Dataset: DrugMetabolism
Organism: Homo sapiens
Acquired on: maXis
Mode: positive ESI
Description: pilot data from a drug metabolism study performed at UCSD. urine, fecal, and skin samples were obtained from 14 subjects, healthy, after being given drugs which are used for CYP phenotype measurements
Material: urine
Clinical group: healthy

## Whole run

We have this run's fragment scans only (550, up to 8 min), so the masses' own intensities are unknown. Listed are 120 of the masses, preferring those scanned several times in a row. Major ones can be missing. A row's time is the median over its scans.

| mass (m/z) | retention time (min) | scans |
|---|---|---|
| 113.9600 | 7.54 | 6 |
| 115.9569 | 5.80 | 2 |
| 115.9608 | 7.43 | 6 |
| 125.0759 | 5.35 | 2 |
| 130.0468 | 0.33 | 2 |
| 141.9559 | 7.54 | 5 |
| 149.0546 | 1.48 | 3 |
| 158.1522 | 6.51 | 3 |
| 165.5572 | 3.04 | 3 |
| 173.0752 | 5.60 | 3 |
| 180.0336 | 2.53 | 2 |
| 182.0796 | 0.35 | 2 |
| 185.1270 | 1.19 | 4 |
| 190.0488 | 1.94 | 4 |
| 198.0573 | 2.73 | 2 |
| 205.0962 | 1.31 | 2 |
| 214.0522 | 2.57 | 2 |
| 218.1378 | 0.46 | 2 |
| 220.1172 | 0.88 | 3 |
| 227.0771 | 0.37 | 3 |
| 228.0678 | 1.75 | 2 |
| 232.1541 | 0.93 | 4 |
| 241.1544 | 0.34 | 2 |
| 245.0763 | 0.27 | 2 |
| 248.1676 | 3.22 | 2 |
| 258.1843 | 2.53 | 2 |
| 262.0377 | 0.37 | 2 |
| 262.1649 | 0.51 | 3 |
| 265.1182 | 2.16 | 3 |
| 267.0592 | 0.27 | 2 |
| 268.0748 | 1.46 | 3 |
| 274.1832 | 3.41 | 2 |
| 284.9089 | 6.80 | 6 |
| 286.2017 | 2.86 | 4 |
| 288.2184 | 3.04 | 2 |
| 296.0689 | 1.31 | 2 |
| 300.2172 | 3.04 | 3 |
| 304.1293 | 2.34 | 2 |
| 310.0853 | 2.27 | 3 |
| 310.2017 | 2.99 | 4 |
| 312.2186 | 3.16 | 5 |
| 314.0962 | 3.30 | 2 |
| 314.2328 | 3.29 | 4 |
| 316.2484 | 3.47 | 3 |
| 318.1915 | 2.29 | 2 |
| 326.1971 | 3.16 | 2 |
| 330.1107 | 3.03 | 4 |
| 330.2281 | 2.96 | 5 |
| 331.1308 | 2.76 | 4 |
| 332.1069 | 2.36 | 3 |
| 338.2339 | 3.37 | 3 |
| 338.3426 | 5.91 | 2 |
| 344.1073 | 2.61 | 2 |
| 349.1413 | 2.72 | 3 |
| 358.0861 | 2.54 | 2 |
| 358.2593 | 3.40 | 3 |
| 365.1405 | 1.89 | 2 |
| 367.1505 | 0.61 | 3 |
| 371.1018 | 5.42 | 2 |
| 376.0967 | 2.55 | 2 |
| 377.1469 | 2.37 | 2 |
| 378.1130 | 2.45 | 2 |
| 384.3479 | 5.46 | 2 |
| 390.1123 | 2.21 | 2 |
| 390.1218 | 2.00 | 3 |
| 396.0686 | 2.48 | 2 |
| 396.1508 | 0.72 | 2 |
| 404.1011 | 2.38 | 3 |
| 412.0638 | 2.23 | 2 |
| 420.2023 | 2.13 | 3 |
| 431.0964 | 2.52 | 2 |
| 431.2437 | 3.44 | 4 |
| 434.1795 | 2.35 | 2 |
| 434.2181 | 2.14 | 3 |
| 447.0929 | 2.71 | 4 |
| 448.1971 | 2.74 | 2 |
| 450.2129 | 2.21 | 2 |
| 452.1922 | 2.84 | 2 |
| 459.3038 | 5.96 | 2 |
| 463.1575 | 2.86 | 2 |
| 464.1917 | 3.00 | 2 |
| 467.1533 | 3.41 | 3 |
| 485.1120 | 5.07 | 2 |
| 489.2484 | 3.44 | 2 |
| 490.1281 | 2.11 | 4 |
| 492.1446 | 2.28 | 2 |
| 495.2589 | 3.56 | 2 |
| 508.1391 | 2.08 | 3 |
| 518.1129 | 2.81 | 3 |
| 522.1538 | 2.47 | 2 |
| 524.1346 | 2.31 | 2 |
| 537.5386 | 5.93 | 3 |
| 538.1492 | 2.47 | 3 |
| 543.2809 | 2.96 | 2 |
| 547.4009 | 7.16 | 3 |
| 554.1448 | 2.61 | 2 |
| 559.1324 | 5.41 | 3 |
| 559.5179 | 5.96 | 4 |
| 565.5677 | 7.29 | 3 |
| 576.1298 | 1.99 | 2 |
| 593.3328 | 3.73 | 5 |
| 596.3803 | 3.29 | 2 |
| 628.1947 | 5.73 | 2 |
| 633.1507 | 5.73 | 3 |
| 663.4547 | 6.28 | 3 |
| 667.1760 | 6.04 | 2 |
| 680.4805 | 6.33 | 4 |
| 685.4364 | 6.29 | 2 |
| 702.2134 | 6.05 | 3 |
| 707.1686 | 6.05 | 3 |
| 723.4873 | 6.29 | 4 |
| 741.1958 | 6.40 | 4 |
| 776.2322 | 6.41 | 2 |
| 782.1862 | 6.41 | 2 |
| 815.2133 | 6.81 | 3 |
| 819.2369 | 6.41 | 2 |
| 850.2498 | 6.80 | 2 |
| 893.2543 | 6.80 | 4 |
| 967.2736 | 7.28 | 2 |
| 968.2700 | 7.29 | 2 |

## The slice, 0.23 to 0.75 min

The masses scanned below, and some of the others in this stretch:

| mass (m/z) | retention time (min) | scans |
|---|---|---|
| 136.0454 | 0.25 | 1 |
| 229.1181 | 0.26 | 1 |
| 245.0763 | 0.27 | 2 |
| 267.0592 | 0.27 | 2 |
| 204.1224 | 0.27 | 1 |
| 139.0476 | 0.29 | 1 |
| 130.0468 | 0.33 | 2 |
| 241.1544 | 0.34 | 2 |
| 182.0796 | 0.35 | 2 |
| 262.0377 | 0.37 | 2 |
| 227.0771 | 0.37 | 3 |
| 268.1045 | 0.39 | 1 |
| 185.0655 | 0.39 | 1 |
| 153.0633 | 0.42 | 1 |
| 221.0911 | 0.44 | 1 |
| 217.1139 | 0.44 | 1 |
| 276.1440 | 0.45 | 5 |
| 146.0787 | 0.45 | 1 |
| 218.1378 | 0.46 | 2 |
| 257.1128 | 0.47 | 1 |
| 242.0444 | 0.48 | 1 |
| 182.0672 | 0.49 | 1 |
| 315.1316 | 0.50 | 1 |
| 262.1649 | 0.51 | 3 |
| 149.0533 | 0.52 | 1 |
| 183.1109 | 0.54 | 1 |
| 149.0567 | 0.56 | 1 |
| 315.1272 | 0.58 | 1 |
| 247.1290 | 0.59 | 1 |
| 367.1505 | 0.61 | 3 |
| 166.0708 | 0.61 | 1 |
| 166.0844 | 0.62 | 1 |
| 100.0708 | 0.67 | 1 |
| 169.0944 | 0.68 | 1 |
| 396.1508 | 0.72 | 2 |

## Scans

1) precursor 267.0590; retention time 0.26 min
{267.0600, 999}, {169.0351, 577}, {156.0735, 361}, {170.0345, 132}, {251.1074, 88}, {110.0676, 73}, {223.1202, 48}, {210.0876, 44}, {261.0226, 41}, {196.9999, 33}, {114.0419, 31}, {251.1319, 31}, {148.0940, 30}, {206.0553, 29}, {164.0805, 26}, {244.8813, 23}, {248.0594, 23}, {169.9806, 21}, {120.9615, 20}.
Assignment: Composition C9H12N2NaO6+; not identified further. This ion alone may not settle the call.

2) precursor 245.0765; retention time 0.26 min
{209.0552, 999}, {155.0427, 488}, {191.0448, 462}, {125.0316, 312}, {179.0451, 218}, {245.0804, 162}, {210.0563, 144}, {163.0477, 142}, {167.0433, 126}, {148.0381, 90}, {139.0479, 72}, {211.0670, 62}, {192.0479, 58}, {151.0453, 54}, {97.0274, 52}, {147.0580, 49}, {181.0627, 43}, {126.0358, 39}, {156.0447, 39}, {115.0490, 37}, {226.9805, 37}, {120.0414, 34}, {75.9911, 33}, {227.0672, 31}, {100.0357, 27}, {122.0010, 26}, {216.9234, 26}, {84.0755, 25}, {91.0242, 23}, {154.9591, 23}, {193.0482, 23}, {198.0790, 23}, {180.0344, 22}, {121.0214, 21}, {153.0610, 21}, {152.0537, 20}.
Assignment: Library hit: Pseudouridine; C9H12N2O6; [M+H]+; OCC1OC(c2cnc(O)nc2O)C(O)C1O.
Peak formulas, by exact mass: 227.0672: C9H11N2O5+ loss of H2O | 209.0552: C9H9N2O4+ loss of 2 H2O | 191.0448: C9H7N2O3+ loss of 3 H2O | 179.0451: C8H7N2O3+ | 167.0433: C7H7N2O3+ loss of C2H6O3 | 163.0477: C8H7N2O2+ | 148.0381: C8H6NO2+ | 139.0479: C6H7N2O2+

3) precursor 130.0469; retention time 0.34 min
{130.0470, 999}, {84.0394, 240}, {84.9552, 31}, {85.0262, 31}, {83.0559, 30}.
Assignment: Composition C3H9NNaO3+; not identified further. A better scan would help confirm this.

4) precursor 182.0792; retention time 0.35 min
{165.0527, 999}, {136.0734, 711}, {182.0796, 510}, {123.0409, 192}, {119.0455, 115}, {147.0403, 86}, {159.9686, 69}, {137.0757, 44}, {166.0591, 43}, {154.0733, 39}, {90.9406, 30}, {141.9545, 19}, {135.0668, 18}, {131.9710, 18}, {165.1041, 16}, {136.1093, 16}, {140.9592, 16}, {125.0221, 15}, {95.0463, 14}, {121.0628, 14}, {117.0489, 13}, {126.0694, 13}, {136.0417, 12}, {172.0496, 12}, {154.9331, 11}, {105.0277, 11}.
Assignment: [M+H]+ of C9H11NO3, probably Tyrosine, NC(Cc1ccc(O)cc1)C(=O)O. A better scan would help confirm this.
Peak formulas, by exact mass: 182.0796: C9H12NO3+ precursor | 165.0527: C9H9O3+ loss of NH3 | 136.0734: C8H10NO+ tyrosine immonium
Possible structures for C9H11NO3 [M+H]+ (probability): Tyrosine, NC(Cc1ccc(O)cc1)C(=O)O: 83% | other: 17%

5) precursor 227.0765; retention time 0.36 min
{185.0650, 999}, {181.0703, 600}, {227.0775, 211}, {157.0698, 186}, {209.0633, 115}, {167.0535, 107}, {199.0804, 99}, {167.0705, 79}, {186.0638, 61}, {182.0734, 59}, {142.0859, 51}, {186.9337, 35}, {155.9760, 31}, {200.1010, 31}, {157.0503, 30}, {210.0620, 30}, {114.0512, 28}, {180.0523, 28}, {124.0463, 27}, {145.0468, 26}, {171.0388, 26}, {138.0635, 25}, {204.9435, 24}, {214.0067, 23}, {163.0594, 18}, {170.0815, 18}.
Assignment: [M+H]+ of C8H10N4O4, probably 5-Acetylamino-6-formylamino-3-methyluracil, CC(=O)Nc1c(NC=O)[nH]c(=O)n(C)c1=O. Likely class: Organonitrogen compounds.
Peak formulas, by exact mass: 227.0775: C8H11N4O4+ precursor | 199.0804: C7H11N4O3+ loss of CO | 185.0650: C6H9N4O3+ loss of C2H2O | 181.0703: C7H9N4O2+ loss of CH2O2 | 157.0698: C5H9N4O2+ loss of C3H2O2
Possible structures for C8H10N4O4 [M+H]+ (probability): 5-Acetylamino-6-formylamino-3-methyluracil, CC(=O)Nc1c(NC=O)[nH]c(=O)n(C)c1=O: 78% | other: 22%

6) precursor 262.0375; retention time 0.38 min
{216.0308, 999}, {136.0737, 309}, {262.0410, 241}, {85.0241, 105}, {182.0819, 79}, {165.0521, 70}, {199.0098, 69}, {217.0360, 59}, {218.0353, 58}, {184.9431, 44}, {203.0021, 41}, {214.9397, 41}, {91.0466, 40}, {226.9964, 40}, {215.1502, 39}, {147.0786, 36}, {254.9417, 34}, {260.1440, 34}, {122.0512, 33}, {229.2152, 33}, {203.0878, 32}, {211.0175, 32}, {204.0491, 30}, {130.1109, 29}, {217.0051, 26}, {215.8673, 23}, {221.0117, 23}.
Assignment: Ion C9H12NO6S+, likely [M+H]+ of C9H11NO6S; structure open. A better scan would help confirm this.
Peak formulas, by exact mass: 216.0308: C8H10NO4S+ loss of CH2O2 | 203.0021: C7H7O5S+ loss of C2H5NO | 182.0819: C9H12NO3+ loss of SO3 | 136.0737: C8H10NO+
Possible structures for C9H11NO6S [M+H]+ (probability): tyrosine O-sulfate, NC(Cc1ccc(OS(=O)(=O)O)cc1)C(=O)O: 35% | 2-amino-3-(2-sulfooxyphenyl)propanoic acid, NC(Cc1ccccc1OS(=O)(=O)O)C(=O)O: 9% | N-sulfotyrosine, O=C(O)C(Cc1ccc(O)cc1)NS(=O)(=O)O: 3% | other: 53%

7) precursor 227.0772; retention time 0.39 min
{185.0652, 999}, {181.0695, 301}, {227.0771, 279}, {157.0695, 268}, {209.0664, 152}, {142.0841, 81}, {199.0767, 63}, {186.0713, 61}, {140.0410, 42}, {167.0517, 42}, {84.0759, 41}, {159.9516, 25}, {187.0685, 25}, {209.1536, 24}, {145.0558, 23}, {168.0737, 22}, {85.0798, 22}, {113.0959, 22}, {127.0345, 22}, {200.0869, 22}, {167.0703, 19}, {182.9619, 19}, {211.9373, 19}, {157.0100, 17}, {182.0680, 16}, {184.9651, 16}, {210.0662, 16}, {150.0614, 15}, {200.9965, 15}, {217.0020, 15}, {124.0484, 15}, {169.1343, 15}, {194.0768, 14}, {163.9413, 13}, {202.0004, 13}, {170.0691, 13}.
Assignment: [M+H]+ of C8H10N4O4; best candidate, uncertain: 5-Acetylamino-6-formylamino-3-methyluracil, CC(=O)Nc1c(NC=O)[nH]c(=O)n(C)c1=O. A better scan would help confirm this.
Peak formulas, by exact mass: 227.0771: C8H11N4O4+ precursor | 209.0664: C8H9N4O3+ loss of H2O | 185.0652: C6H9N4O3+ loss of C2H2O | 181.0695: C7H9N4O2+ loss of CH2O2
Possible structures for C8H10N4O4 [M+H]+ (probability): 5-Acetylamino-6-formylamino-3-methyluracil, CC(=O)Nc1c(NC=O)[nH]c(=O)n(C)c1=O: 54% | CC(=O)Nc1[nH]c(=O)n(C)c(=O)c1NC=O: 5% | other: 41%

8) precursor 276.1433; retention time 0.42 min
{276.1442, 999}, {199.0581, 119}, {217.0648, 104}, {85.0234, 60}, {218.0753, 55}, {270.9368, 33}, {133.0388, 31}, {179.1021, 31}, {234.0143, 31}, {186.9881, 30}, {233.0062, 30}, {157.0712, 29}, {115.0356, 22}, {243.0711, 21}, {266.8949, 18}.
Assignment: Tentative composition C12H22NO6+. A better scan would help confirm this.

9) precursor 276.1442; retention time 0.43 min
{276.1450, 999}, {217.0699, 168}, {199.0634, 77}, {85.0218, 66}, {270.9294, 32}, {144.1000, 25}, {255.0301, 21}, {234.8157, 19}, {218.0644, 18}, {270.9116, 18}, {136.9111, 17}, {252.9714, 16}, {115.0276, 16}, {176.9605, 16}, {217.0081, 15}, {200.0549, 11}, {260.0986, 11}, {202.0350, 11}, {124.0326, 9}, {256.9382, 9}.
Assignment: Tentative composition C12H22NO6+. A better scan would help confirm this.

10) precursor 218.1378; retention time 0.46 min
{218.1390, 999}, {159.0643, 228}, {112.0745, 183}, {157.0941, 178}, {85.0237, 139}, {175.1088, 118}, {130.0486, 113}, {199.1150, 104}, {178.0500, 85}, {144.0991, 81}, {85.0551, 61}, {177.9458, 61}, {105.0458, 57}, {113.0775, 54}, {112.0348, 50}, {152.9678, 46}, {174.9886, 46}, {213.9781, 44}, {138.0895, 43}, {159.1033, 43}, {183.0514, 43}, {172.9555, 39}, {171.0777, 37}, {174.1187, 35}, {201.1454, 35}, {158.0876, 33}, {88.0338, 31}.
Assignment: Tentative composition C10H20NO4+.

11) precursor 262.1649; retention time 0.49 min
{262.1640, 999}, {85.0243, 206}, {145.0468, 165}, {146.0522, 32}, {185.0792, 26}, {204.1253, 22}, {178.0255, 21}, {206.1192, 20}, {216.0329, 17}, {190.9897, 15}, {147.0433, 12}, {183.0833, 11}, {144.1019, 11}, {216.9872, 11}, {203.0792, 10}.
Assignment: Tentative composition C12H24NO5+.

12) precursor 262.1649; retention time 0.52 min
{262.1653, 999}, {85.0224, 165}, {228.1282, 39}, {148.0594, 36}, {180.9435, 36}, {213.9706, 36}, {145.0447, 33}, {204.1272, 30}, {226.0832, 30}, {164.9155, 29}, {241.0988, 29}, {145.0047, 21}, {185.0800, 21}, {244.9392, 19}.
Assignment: Tentative composition C12H24NO5+. A better scan would help confirm this.

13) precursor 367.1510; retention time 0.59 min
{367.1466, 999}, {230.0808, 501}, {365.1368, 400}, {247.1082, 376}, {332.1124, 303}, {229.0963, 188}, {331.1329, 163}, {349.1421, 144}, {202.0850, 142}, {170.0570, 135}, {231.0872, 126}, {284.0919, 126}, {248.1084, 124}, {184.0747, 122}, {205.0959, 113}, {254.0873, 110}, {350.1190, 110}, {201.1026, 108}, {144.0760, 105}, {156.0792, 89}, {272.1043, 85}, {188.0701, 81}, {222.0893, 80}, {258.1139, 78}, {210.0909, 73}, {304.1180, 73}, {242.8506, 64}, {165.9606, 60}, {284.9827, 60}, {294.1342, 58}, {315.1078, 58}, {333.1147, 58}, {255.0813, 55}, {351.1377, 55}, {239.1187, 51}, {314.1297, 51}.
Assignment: Tentatively Tryptophan 2-C-mannoside, NC(Cc1c(C2OC(CO)C(O)C(O)C2O)[nH]c2ccccc12)C(=O)O or a related isomer (C17H22N2O7, [M+H]+).
Peak formulas, by exact mass: 367.1466: C17H23N2O7+ precursor | 350.1190: C17H20NO7+ loss of NH3 | 332.1124: C17H18NO6+ loss of H2O + NH3 | 304.1180: C16H18NO5+ loss of CH5NO2 | 294.1342: C15H20NO5+ loss of C2H3NO2 | 284.0919: C16H14NO4+ | 258.1139: C15H16NO3+ | 247.1082: C13H15N2O3+ | 239.1187: C15H15N2O+ | 231.0872: C10H15O6+ | 230.0808: C13H12NO3+ | 229.0963: C13H13N2O2+ | 222.0893: C15H12NO+ | 210.0909: C14H12NO+ | 205.0959: C11H13N2O2+ | 202.0850: C12H12NO2+ | 201.1026: C12H13N2O+ | 188.0701: C11H10NO2+ | 184.0747: C12H10NO+ | 156.0792: C11H10N+
Possible structures for C17H22N2O7 [M+H]+ (probability): Tryptophan 2-C-mannoside, NC(Cc1c(C2OC(CO)C(O)C(O)C2O)[nH]c2ccccc12)C(=O)O: 39% | O=C(O)C1Cc2c([nH]c3ccccc23)C(C(O)C(O)C(O)C(O)CO)N1: 9% | other: 52%

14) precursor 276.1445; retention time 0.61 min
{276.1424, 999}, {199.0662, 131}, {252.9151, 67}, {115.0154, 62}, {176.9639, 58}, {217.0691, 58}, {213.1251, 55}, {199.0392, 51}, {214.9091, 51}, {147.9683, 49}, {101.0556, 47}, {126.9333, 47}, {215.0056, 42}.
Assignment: Tentative composition C12H22NO6+. A better scan would help confirm this.

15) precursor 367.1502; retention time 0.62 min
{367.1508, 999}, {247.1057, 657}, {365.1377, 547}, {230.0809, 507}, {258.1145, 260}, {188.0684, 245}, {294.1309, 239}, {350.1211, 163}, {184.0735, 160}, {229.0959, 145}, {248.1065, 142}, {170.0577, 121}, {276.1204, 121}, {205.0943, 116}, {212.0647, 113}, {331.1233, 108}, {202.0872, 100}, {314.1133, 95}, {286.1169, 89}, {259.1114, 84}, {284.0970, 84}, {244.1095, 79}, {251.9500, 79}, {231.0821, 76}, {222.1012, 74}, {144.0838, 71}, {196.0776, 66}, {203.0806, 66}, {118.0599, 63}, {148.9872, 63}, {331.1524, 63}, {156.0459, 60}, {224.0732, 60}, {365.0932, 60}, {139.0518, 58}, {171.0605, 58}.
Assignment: [M+H]+ of C17H22N2O7; probably Tryptophan 2-C-mannoside, NC(Cc1c(C2OC(CO)C(O)C(O)C2O)[nH]c2ccccc12)C(=O)O or a near isomer.
Peak formulas, by exact mass: 367.1508: C17H23N2O7+ precursor | 350.1211: C17H20NO7+ loss of NH3 | 294.1309: C15H20NO5+ loss of C2H3NO2 | 276.1204: C15H18NO4+ loss of C2H5NO3 | 247.1057: C13H15N2O3+ | 230.0809: C13H12NO3+ | 229.0959: C13H13N2O2+ | 224.0732: C7H14NO7+ | 203.0806: C11H11N2O2+ | 202.0872: C12H12NO2+ | 188.0684: C11H10NO2+ | 170.0577: C11H8NO+
Possible structures for C17H22N2O7 [M+H]+ (probability): Tryptophan 2-C-mannoside, NC(Cc1c(C2OC(CO)C(O)C(O)C2O)[nH]c2ccccc12)C(=O)O: 47% | 1-beta-D-Glucopyranosyl-L-tryptophan, NC(Cc1cn(C2OC(CO)C(O)C(O)C2O)c2ccccc12)C(=O)O: 11% | other: 42%

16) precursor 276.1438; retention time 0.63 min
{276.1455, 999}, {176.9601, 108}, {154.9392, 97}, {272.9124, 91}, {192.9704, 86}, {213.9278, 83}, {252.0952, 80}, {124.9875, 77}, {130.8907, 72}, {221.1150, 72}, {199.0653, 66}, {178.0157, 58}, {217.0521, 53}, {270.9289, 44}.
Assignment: Tentative composition C12H22NO6+. A better scan would help confirm this.

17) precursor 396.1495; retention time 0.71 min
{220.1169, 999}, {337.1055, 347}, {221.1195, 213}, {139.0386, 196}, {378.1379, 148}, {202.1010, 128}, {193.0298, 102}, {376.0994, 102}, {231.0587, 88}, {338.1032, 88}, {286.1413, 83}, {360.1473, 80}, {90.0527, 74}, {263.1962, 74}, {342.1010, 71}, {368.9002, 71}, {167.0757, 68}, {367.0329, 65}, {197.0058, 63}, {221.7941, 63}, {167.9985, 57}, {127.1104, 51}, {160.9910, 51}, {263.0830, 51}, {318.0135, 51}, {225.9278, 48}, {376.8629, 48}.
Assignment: Ion C15H26NO11+, likely [M+H]+ of C15H25NO11; structure open. A better scan would help confirm this.
Peak formulas, by exact mass: 378.1379: C15H24NO10+ loss of H2O | 342.1010: C11H20NO11+ loss of C4H6 | 338.1032: C12H20NO10+ loss of C3H6O | 220.1169: C9H18NO5+ | 197.0058: C8H5O6+ | 139.0386: C7H7O3+ | 127.1104: C8H15O+

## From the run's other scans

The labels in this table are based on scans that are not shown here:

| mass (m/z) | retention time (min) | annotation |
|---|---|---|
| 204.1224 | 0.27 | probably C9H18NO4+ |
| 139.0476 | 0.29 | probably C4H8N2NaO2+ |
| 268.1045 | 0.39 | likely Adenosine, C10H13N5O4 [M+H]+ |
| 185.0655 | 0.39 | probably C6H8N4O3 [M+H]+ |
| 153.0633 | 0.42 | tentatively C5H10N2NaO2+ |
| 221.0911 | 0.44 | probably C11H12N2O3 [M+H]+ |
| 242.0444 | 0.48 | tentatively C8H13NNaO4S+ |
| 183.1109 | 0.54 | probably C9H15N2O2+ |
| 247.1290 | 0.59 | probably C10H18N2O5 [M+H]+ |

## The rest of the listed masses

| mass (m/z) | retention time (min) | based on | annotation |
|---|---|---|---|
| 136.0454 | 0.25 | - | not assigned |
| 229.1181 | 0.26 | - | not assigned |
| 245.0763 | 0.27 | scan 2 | putatively Pseudouridine, C9H12N2O6 [M+H]+ |
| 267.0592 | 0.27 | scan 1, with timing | probably [M+Na]+ of the molecule that gives 245.0763 (putatively Pseudouridine) |
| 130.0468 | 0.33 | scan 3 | probably C3H9NNaO3+ |
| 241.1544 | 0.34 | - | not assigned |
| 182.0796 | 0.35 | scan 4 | likely Tyrosine, C9H11NO3 [M+H]+ |
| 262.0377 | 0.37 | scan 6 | probably C9H11NO6S [M+H]+ |
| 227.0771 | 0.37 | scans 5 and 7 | likely 5-Acetylamino-6-formylamino-3-methyluracil, C8H10N4O4 [M+H]+ |
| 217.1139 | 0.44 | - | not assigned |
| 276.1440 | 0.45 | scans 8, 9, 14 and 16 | tentatively C12H22NO6+ |
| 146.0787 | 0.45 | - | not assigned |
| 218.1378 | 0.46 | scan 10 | tentatively C10H20NO4+ |
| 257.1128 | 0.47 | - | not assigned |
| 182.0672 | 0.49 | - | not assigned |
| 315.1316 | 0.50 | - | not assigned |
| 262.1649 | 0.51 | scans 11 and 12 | tentatively C12H24NO5+ |
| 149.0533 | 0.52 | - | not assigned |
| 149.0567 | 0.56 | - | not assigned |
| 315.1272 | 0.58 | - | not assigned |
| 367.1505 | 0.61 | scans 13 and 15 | likely Tryptophan 2-C-mannoside or an isomer, C17H22N2O7 [M+H]+ |
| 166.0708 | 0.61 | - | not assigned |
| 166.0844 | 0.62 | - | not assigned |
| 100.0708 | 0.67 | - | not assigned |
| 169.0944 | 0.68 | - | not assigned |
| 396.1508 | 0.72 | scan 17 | probably C15H25NO11 [M+H]+ |

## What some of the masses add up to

- At 0.27 min, 2 masses probably come from one molecule, putatively Pseudouridine (C9H12N2O6): 245.0763 [M+H]+ and 267.0592 [M+Na]+.